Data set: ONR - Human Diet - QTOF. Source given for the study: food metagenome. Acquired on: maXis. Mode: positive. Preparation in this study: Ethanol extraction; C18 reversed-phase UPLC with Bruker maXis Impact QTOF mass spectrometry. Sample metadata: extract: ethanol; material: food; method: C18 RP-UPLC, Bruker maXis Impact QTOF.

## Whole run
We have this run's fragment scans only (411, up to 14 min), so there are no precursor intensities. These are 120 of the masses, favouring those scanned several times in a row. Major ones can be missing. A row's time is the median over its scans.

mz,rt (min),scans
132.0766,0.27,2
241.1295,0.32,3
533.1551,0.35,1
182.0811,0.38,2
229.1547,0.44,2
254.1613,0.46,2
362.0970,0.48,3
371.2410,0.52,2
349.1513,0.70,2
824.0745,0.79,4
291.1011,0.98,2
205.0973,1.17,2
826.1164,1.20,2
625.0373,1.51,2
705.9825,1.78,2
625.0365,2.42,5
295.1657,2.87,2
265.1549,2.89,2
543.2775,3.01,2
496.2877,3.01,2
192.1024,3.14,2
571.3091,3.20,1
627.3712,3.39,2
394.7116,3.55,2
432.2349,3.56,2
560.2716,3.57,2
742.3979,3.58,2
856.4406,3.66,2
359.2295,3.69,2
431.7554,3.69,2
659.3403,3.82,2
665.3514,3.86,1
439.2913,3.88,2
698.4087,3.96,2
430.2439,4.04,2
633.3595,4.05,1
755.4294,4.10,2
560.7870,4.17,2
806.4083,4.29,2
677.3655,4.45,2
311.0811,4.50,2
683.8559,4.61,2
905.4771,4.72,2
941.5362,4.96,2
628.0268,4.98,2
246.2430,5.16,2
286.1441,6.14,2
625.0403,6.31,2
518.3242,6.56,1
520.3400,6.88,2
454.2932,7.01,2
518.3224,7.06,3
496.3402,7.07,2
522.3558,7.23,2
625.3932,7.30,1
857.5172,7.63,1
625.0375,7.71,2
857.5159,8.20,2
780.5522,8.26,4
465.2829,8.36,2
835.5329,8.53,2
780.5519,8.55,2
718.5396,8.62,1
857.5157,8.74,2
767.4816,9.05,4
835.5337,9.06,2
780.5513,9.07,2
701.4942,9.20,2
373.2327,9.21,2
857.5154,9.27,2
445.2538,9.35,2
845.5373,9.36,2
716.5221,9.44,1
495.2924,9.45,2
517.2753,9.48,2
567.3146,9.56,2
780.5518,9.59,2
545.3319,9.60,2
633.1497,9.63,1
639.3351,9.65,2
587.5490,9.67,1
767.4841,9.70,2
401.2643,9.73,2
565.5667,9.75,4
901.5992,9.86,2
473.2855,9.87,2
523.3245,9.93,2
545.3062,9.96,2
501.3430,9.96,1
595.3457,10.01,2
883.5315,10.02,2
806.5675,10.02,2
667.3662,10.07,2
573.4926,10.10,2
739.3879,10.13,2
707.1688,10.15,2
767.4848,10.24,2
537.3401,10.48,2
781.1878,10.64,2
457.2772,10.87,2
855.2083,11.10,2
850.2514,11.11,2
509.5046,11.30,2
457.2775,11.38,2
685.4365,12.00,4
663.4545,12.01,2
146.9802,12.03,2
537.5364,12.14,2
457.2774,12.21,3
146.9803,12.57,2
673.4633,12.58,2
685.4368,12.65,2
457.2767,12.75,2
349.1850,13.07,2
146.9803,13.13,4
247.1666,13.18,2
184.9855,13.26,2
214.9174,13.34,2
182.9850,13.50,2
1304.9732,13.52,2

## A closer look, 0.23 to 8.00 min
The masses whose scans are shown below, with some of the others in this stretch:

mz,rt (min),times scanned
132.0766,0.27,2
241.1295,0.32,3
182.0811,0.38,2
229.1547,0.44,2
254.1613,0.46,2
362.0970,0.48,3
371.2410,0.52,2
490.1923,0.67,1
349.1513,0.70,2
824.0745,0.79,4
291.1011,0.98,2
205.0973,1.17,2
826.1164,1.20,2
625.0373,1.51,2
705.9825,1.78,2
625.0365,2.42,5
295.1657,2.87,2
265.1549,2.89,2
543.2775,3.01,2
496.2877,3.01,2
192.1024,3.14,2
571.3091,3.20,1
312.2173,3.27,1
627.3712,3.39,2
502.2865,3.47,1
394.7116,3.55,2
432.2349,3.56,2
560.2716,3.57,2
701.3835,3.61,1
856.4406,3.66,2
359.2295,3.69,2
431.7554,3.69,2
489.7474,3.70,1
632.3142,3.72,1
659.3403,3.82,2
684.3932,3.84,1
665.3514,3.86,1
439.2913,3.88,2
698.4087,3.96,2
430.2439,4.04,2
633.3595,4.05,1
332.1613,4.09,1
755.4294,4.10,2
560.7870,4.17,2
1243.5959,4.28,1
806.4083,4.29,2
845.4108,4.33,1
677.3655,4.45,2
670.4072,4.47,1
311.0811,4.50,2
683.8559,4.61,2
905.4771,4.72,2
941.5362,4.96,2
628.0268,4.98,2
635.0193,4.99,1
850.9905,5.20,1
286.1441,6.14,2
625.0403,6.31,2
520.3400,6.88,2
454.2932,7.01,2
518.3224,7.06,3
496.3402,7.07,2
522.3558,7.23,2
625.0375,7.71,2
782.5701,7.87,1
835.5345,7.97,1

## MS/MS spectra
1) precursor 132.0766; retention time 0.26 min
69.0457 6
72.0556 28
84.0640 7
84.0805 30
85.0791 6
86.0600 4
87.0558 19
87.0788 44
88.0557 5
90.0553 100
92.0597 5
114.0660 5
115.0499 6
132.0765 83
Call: C4H10N3O2+; most likely C4H9N3O2 as [M+H]+. No structure assigned. Class: Carboxylic acids and derivatives.
Possible structures for C4H9N3O2 [M+H]+ (probability):
Creatine, CN(CC(=O)O)C(=N)N: 0.44
2-carbamimidamidopropanoic acid, CC(NC(=N)N)C(=O)O: 0.10
2-[[(E)-aminomethylideneamino]-methylamino]acetic acid, CN(CC(=O)O)N=CN: 0.03
none of these: 0.43
Fragment ions:
69.0457 C3H5N2+
87.0558 C3H7N2O+
90.0553 C3H8NO2+
114.0660 C4H8N3O+
115.0499 C4H7N2O2+
132.0765 C4H10N3O2+ precursor

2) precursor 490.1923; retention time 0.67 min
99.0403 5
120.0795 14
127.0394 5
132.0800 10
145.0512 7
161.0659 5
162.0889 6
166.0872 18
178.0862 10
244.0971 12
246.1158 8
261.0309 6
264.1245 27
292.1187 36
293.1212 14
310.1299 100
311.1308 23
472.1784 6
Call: Mass differences fit C6H12O6 to 310.1299, C12H20O10 to 166.0872. No formula scored well. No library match.

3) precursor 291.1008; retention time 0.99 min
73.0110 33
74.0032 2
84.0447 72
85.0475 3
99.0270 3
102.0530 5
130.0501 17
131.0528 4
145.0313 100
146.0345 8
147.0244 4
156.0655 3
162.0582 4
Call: Formula C11H18N2O5S, ion [M+H]+. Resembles Glutamyl-S-allylcysteine (C=CCSCC(NC(=O)CCC(N)C(=O)O)C(=O)O) but not peak for peak; possibly an isomer. Belongs to Organic acids and derivatives > Carboxylic acids and derivatives.
Fragment ions:
73.0110 C3H5S+
84.0447 C4H6NO+
99.0270 C5H7S+
130.0501 C5H8NO3+
145.0313 C6H9O2S+
156.0655 C7H10NO3+
162.0582 C6H12NO2S+

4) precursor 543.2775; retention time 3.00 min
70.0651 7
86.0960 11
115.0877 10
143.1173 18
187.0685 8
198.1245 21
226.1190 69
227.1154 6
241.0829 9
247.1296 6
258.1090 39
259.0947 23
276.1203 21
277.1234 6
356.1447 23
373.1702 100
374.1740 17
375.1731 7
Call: C23H39N6O9+; most likely C23H38N6O9 as [M+H]+. No structure assigned.
Possible structures for C23H38N6O9 [M+H]+ (probability):
CCC(C)C(NC(=O)CN)C(=O)N1CCCC1C(=O)NC(CCC(N)=O)C(=O)NC(CCC(=O)O)C(=O)O (in silico): 0.12
CC(C)CC(NC(=O)CN)C(=O)N1CCCC1C(=O)NC(CCC(N)=O)C(=O)NC(CCC(=O)O)C(=O)O (in silico): 0.09
none of these: 0.79
Fragment ions:
70.0651 C4H8N+
86.0960 C5H12N+
143.1173 C7H15N2O+
198.1245 C9H16N3O2+
226.1190 C10H16N3O3+
258.1090 C10H16N3O5+
259.0947 C11H11N6O2+
356.1447 C15H22N3O7+
373.1702 C15H25N4O7+

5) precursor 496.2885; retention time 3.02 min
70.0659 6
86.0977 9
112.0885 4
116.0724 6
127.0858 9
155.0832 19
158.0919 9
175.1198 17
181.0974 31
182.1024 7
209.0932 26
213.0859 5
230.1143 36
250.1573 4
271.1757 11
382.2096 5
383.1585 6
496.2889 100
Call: C22H38N7O6+; most likely C22H37N7O6 as [M+H]+. No structure assigned. Class: Polypeptides. A better scan would help confirm this.
Fragment ions:
70.0659 C4H8N+
127.0858 C6H11N2O+
158.0919 C6H12N3O2+
175.1198 C6H15N4O2+
181.0974 C9H13N2O2+
213.0859 C7H11N5O3+•
250.1573 C15H22O3+•
271.1757 C12H23N4O3+
382.2096 C17H28N5O5+
496.2889 C22H38N7O6+ precursor

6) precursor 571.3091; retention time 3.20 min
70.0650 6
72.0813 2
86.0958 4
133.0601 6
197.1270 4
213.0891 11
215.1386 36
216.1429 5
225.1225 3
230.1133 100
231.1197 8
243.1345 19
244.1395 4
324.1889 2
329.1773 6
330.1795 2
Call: C25H43N6O9+; most likely C25H42N6O9 as [M+H]+. No structure assigned. Class: Polypeptides.
Possible structures for C25H42N6O9 [M+H]+ (probability):
CCC(C)C(NC(=O)C(N)CCC(=O)O)C(=O)NC(C(=O)N1CCCC1C(=O)NC(CC(N)=O)C(=O)O)C(C)C: 0.49
none of these: 0.51
Fragment ions:
70.0650 C4H8N+
133.0601 C4H9N2O3+
213.0891 C10H9N6+
215.1386 C10H19N2O3+
230.1133 C9H16N3O4+
329.1773 C9H25N6O7+

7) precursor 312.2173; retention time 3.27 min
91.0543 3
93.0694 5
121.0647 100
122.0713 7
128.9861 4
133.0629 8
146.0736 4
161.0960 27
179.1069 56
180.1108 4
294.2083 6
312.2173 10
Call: Tentative composition C17H30NO4+.
Fragment ions:
93.0694 C7H9+
121.0647 C8H9O+
161.0960 C11H13O+
179.1069 C11H15O2+
312.2173 C17H30NO4+ precursor

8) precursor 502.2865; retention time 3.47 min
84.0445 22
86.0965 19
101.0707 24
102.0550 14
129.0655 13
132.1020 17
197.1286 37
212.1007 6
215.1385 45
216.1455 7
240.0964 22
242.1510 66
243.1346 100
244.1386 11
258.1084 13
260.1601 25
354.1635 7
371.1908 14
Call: The ion is C22H40N5O8+.
Fragment ions:
84.0445 C4H6NO+
86.0965 C5H12N+
101.0707 C4H9N2O+
102.0550 C4H8NO2+
129.0655 C5H9N2O2+
132.1020 C6H14NO2+
197.1286 C10H17N2O2+
215.1385 C10H19N2O3+
216.1455 C8H18N5O2+
243.1346 C11H19N2O4+
258.1084 C10H16N3O5+
260.1601 C11H22N3O4+
354.1635 C11H24N5O8+
371.1908 C16H27N4O6+

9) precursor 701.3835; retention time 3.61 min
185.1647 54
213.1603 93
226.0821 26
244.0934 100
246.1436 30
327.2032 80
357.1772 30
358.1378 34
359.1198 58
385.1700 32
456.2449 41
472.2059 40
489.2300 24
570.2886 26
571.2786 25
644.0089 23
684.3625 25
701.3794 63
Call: C30H53N8O11+; most likely C30H52N8O11 as [M+H]+. No structure assigned. Class: Carboxylic acids and derivatives.
Fragment ions:
185.1647 C10H21N2O+
213.1603 C11H21N2O2+
226.0821 C9H12N3O4+
489.2300 C19H33N6O9+
701.3794 C30H53N8O11+ precursor

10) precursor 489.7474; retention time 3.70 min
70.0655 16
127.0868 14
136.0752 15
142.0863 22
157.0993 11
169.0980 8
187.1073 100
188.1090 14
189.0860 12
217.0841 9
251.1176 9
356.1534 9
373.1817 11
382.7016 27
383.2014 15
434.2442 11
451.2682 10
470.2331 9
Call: Fragments with one fitting formula: 142.0863 C7H12NO2+, 127.0868 C6H11N2O+, 70.0655 C4H8N+. Commonly read as 70.0655 (proline immonium), though other structures fit. No formula scored well. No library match.

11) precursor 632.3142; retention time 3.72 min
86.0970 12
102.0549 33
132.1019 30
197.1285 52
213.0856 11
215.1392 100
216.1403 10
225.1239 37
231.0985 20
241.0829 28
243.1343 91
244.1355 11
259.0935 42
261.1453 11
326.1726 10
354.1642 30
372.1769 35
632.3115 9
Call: C27H46N5O12+; most likely C27H45N5O12 as [M+H]+. No structure assigned. Class: Carboxylic acids and derivatives.
Fragment ions:
86.0970 C5H12N+
102.0549 C4H8NO2+
132.1019 C6H14NO2+
197.1285 C10H17N2O2+
213.0856 C7H11N5O3+•
215.1392 C10H19N2O3+
225.1239 C11H17N2O3+
231.0985 C9H15N2O5+
241.0829 C10H13N2O5+
243.1343 C11H19N2O4+
259.0935 C10H15N2O6+
261.1453 C11H21N2O5+
354.1642 C16H24N3O6+
372.1769 C16H26N3O7+
632.3115 C27H46N5O12+ precursor

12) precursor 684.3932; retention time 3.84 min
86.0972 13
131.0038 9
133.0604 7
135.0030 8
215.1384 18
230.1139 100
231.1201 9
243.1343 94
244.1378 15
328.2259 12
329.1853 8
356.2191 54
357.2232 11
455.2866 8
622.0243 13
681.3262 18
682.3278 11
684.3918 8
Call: C31H54N7O10+; most likely C31H53N7O10 as [M+H]+. No structure assigned. Class: Carboxylic acids and derivatives.
Fragment ions:
86.0972 C5H12N+
133.0604 C4H9N2O3+
135.0030 C2H3N2O5+
215.1384 C10H19N2O3+
329.1853 C19H25N2O3+
684.3918 C31H54N7O10+ precursor

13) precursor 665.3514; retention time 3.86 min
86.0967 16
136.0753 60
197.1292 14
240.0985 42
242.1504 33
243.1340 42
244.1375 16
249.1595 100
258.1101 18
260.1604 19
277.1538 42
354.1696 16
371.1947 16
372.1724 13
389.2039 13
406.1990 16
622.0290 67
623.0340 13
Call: C31H49N6O10+; most likely C31H48N6O10 as [M+H]+. No structure assigned. Class: Carboxylic acids and derivatives.
Possible structures for C31H48N6O10 [M+H]+ (probability):
CC(C)CC(NC(=O)C(CCC(N)=O)NC(=O)C(CCC(=O)O)NC(=O)C(CC(C)C)NC(=O)C(N)Cc1ccc(O)cc1)C(=O)O (in silico): 0.07
CCC(C)C(NC(=O)C(CCC(N)=O)NC(=O)C(CCC(=O)O)NC(=O)C(CC(C)C)NC(=O)C(N)Cc1ccc(O)cc1)C(=O)O (in silico): 0.04
CCC(C)C(NC(=O)C(N)Cc1ccc(O)cc1)C(=O)NC(CCC(=O)O)C(=O)NC(CCC(N)=O)C(=O)NC(CC(C)C)C(=O)O (in silico): 0.03
none of these: 0.86
Fragment ions:
86.0967 C5H12N+
136.0753 C8H10NO+
197.1292 C10H17N2O2+
240.0985 C10H14N3O4+
242.1504 C11H20N3O3+
243.1340 C11H19N2O4+
249.1595 C14H21N2O2+
260.1604 C11H22N3O4+
277.1538 C15H21N2O3+
354.1696 C21H24NO4+
372.1724 C11H26N5O9+
389.2039 C16H29N4O7+

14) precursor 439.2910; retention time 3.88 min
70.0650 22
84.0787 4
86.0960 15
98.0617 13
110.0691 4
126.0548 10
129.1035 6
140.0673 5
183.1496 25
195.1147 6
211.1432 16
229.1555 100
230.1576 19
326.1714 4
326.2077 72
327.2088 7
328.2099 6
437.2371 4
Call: C22H39N4O5+; most likely C22H38N4O5 as [M+H]+. No structure assigned. Class: Polypeptides.
Possible structures for C22H38N4O5 [M+H]+ (probability):
CC(C)CC(N)C(=O)N1CCCC1C(=O)N1CCCC1C(=O)NC(CC(C)C)C(=O)O: 0.04
CCC(C)C(NC(=O)C1CCCN1C(=O)C1CCCN1C(=O)C(N)CC(C)C)C(=O)O (in silico): 0.04
CCC(C)C(N)C(=O)N1CCCC1C(=O)N1CCCC1C(=O)NC(C(=O)O)C(C)CC (in silico): 0.03
CCC(C)C(N)C(=O)N1CCCC1C(=O)N1CCCC1C(=O)NC(CC(C)C)C(=O)O (in silico): 0.03
none of these: 0.86
Fragment ions:
70.0650 C4H8N+
86.0960 C5H12N+
126.0548 C6H8NO2+
183.1496 C10H19N2O+
211.1432 C11H19N2O2+
229.1555 C11H21N2O3+
326.2077 C16H28N3O4+

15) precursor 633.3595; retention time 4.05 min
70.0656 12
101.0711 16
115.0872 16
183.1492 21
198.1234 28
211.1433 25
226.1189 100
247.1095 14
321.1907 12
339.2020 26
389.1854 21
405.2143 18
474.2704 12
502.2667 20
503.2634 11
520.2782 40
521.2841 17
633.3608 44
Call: C31H49N6O8+; most likely C31H48N6O8 as [M+H]+. No structure assigned. Class: Polypeptides.
Possible structures for C31H48N6O8 [M+H]+ (probability):
CC(C)CC(N)C(=O)N1CCCC1C(=O)NC(CCC(N)=O)C(=O)NC(Cc1ccc(O)cc1)C(=O)NC(CC(C)C)C(=O)O: 0.13
CCC(C)C(N)C(=O)N1CCCC1C(=O)NC(CCC(N)=O)C(=O)NC(Cc1ccc(O)cc1)C(=O)NC(C(=O)O)C(C)CC (in silico): 0.07
CCC(C)C(N)C(=O)N1CCCC1C(=O)NC(CCC(N)=O)C(=O)NC(Cc1ccc(O)cc1)C(=O)NC(CC(C)C)C(=O)O (in silico): 0.04
none of these: 0.76
Fragment ions:
70.0656 C4H8N+
101.0711 C4H9N2O+
115.0872 C5H11N2O+
183.1492 C10H19N2O+
198.1234 C9H16N3O2+
211.1433 C11H19N2O2+
226.1189 C10H16N3O3+
247.1095 C16H13N3+•
405.2143 C20H29N4O5+
474.2704 C24H36N5O5+
502.2667 C25H36N5O6+
633.3608 C31H49N6O8+ precursor

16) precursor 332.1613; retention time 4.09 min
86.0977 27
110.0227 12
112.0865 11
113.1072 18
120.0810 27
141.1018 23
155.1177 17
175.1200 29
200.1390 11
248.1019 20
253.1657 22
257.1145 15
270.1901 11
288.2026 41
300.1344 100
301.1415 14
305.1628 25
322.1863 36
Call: Mass differences fit CH4O to 300.1344. Fragments with one fitting formula: 120.0810 C8H10N+, 113.1072 C6H13N2+, 112.0865 C5H10N3+. Commonly read as 120.0810 (phenylalanine immonium), though other structures fit. No formula scored well. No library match.

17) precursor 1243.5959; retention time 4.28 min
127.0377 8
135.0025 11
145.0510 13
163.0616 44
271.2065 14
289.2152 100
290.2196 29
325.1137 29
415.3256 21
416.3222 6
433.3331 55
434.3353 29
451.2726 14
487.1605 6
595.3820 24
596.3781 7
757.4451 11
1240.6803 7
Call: Fragments with one fitting formula: 145.0510 C7H5N4+. No formula scored well. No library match.

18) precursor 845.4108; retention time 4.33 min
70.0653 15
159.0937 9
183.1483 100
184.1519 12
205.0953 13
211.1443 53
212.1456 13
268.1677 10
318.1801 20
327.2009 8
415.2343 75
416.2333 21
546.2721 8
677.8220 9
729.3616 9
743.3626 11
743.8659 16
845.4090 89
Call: Fragments with one fitting formula: 70.0653 C4H8N+. Commonly read as 70.0653 (proline immonium), though other structures fit. No formula scored well. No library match.

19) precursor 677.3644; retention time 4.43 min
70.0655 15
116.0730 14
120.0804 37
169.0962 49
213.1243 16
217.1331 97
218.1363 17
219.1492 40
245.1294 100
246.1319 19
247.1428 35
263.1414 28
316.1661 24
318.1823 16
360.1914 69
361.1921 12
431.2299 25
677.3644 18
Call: Likely CC(NC(=O)C(NC(=O)C(N)Cc1ccccc1)C(C)C)C(=O)N1CCCC1C(=O)NC(Cc1ccccc1)C(=O)N1CCCC1C(=O)O or a close isomer (C36H48N6O7, [M+H]+). Class: Polypeptides.
Fragment ions:
70.0655 C4H8N+
120.0804 C8H10N+
213.1243 C10H17N2O3+
217.1331 C13H17N2O+
219.1492 C13H19N2O+
245.1294 C14H17N2O2+
247.1428 C12H17N5O+•
263.1414 C17H17N3+•
316.1661 C17H22N3O3+
318.1823 C17H24N3O3+
360.1914 C19H26N3O4+
431.2299 C22H31N4O5+
677.3644 C36H49N6O7+ precursor

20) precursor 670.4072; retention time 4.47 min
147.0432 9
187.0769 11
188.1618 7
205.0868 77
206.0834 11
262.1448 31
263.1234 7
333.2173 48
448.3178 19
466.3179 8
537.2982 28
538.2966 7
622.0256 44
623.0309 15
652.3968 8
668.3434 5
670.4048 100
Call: Tentative composition C37H56N3O8+.
Fragment ions:
147.0432 C9H7O2+
205.0868 C12H13O3+
206.0834 C14H10N2+•
262.1448 C15H20NO3+
263.1234 C10H19N2O6+
333.2173 C19H29N2O3+
448.3178 C25H42N3O4+
466.3179 C26H44NO6+
538.2966 C35H40NO4+
652.3968 C37H54N3O7+
670.4048 C37H56N3O8+ precursor

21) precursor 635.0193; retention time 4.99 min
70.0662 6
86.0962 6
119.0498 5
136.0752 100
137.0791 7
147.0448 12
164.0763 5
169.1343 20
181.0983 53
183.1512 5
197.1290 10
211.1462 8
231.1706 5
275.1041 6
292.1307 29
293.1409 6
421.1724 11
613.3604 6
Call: Fragments with one fitting formula: 169.1343 C9H17N2O+, 86.0962 C5H12N+. No formula scored well. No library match.

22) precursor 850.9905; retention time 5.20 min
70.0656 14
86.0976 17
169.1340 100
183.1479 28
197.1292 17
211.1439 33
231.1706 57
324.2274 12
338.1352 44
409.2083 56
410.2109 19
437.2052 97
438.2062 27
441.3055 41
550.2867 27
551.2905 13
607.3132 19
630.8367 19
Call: Fragments with one fitting formula: 169.1340 C9H17N2O+, 70.0656 C4H8N+. No formula scored well. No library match.

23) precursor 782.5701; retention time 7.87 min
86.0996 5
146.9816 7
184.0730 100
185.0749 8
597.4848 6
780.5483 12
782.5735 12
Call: Tentative composition C44H81NO8P+. Class: Glycerophospholipids.
Fragment ions:
184.0730 C5H15NO4P+
597.4848 C32H70O7P+
782.5735 C44H81NO8P+ precursor

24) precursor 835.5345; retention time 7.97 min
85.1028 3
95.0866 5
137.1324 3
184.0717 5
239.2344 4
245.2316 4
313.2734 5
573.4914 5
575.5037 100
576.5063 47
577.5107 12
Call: C43H80O13P+; most likely C43H79O13P as [M+H]+. No structure assigned. Class: Glycerophospholipids.
Fragment ions:
313.2734 C19H37O3+
575.5037 C37H67O4+

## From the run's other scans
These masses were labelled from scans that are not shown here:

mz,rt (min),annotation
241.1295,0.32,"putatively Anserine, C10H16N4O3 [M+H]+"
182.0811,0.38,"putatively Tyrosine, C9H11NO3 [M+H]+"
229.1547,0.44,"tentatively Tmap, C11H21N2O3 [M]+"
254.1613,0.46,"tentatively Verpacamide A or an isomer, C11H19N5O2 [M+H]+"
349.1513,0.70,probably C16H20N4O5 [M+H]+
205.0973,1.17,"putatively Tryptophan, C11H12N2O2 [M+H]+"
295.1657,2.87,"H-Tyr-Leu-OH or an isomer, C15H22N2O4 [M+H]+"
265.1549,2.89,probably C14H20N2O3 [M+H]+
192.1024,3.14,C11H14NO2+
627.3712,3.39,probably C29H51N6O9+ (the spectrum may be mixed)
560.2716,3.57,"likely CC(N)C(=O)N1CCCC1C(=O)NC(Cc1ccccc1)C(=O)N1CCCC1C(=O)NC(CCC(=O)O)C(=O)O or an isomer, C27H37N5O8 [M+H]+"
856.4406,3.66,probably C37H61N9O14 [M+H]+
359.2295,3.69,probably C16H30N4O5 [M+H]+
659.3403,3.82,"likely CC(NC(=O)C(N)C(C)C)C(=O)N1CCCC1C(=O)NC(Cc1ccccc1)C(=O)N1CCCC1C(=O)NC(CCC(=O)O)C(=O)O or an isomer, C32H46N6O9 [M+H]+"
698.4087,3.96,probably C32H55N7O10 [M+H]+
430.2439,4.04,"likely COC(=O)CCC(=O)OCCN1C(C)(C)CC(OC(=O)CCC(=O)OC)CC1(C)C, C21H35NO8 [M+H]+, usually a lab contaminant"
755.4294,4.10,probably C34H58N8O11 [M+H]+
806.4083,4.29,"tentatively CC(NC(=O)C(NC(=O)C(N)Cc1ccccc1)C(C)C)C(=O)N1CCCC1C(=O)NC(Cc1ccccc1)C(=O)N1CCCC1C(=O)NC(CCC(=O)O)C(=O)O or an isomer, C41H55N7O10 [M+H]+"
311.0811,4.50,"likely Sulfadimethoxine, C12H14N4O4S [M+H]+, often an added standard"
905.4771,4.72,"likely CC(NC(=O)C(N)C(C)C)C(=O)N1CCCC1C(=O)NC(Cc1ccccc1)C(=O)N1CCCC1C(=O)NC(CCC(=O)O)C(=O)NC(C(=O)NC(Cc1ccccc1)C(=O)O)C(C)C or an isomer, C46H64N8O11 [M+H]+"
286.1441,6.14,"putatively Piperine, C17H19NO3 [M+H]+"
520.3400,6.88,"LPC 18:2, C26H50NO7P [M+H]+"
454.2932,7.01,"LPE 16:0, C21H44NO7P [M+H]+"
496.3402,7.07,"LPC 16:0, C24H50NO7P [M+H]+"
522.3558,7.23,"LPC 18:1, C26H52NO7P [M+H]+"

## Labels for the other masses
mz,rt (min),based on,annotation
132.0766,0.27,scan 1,probably C4H9N3O2 [M+H]+
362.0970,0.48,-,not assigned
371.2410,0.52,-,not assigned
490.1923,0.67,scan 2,not assigned
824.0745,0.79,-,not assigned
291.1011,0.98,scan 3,"tentatively Glutamyl-S-allylcysteine or an isomer, C11H18N2O5S [M+H]+"
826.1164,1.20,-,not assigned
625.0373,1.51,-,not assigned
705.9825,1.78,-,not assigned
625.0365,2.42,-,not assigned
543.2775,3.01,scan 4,probably C23H38N6O9 [M+H]+
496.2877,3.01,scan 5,probably C22H37N7O6 [M+H]+
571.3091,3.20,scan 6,probably C25H42N6O9 [M+H]+
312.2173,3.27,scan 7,tentatively C17H30NO4+
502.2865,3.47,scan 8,C22H40N5O8+
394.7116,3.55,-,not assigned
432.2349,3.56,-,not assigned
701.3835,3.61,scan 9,probably C30H52N8O11 [M+H]+
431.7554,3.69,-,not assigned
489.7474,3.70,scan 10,not assigned
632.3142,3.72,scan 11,probably C27H45N5O12 [M+H]+
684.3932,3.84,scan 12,probably C31H53N7O10 [M+H]+
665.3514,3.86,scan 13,probably C31H48N6O10 [M+H]+
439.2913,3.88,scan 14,probably C22H38N4O5 [M+H]+
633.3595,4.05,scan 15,probably C31H48N6O8 [M+H]+
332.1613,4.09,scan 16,not assigned
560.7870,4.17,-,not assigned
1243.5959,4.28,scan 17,not assigned
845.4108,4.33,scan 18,not assigned
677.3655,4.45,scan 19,"likely CC(NC(=O)C(NC(=O)C(N)Cc1ccccc1)C(C)C)C(=O)N1CCCC1C(=O)NC(Cc1ccccc1)C(=O)N1CCCC1C(=O)O or an isomer, C36H48N6O7 [M+H]+"
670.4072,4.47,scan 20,tentatively C37H56N3O8+
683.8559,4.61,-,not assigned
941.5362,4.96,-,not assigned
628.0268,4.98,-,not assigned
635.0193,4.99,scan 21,not assigned
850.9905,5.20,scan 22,not assigned
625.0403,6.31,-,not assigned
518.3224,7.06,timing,probably [M+Na]+ of the molecule that gives 496.3402 (LPC 16:0)
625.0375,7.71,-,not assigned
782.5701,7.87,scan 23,tentatively C44H81NO8P+
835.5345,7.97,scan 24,probably C43H79O13P [M+H]+

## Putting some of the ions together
- At 7.07 min, 2 masses probably come from one molecule, LPC 16:0 (C24H50NO7P): 496.3402 [M+H]+ and 518.3224 [M+Na]+.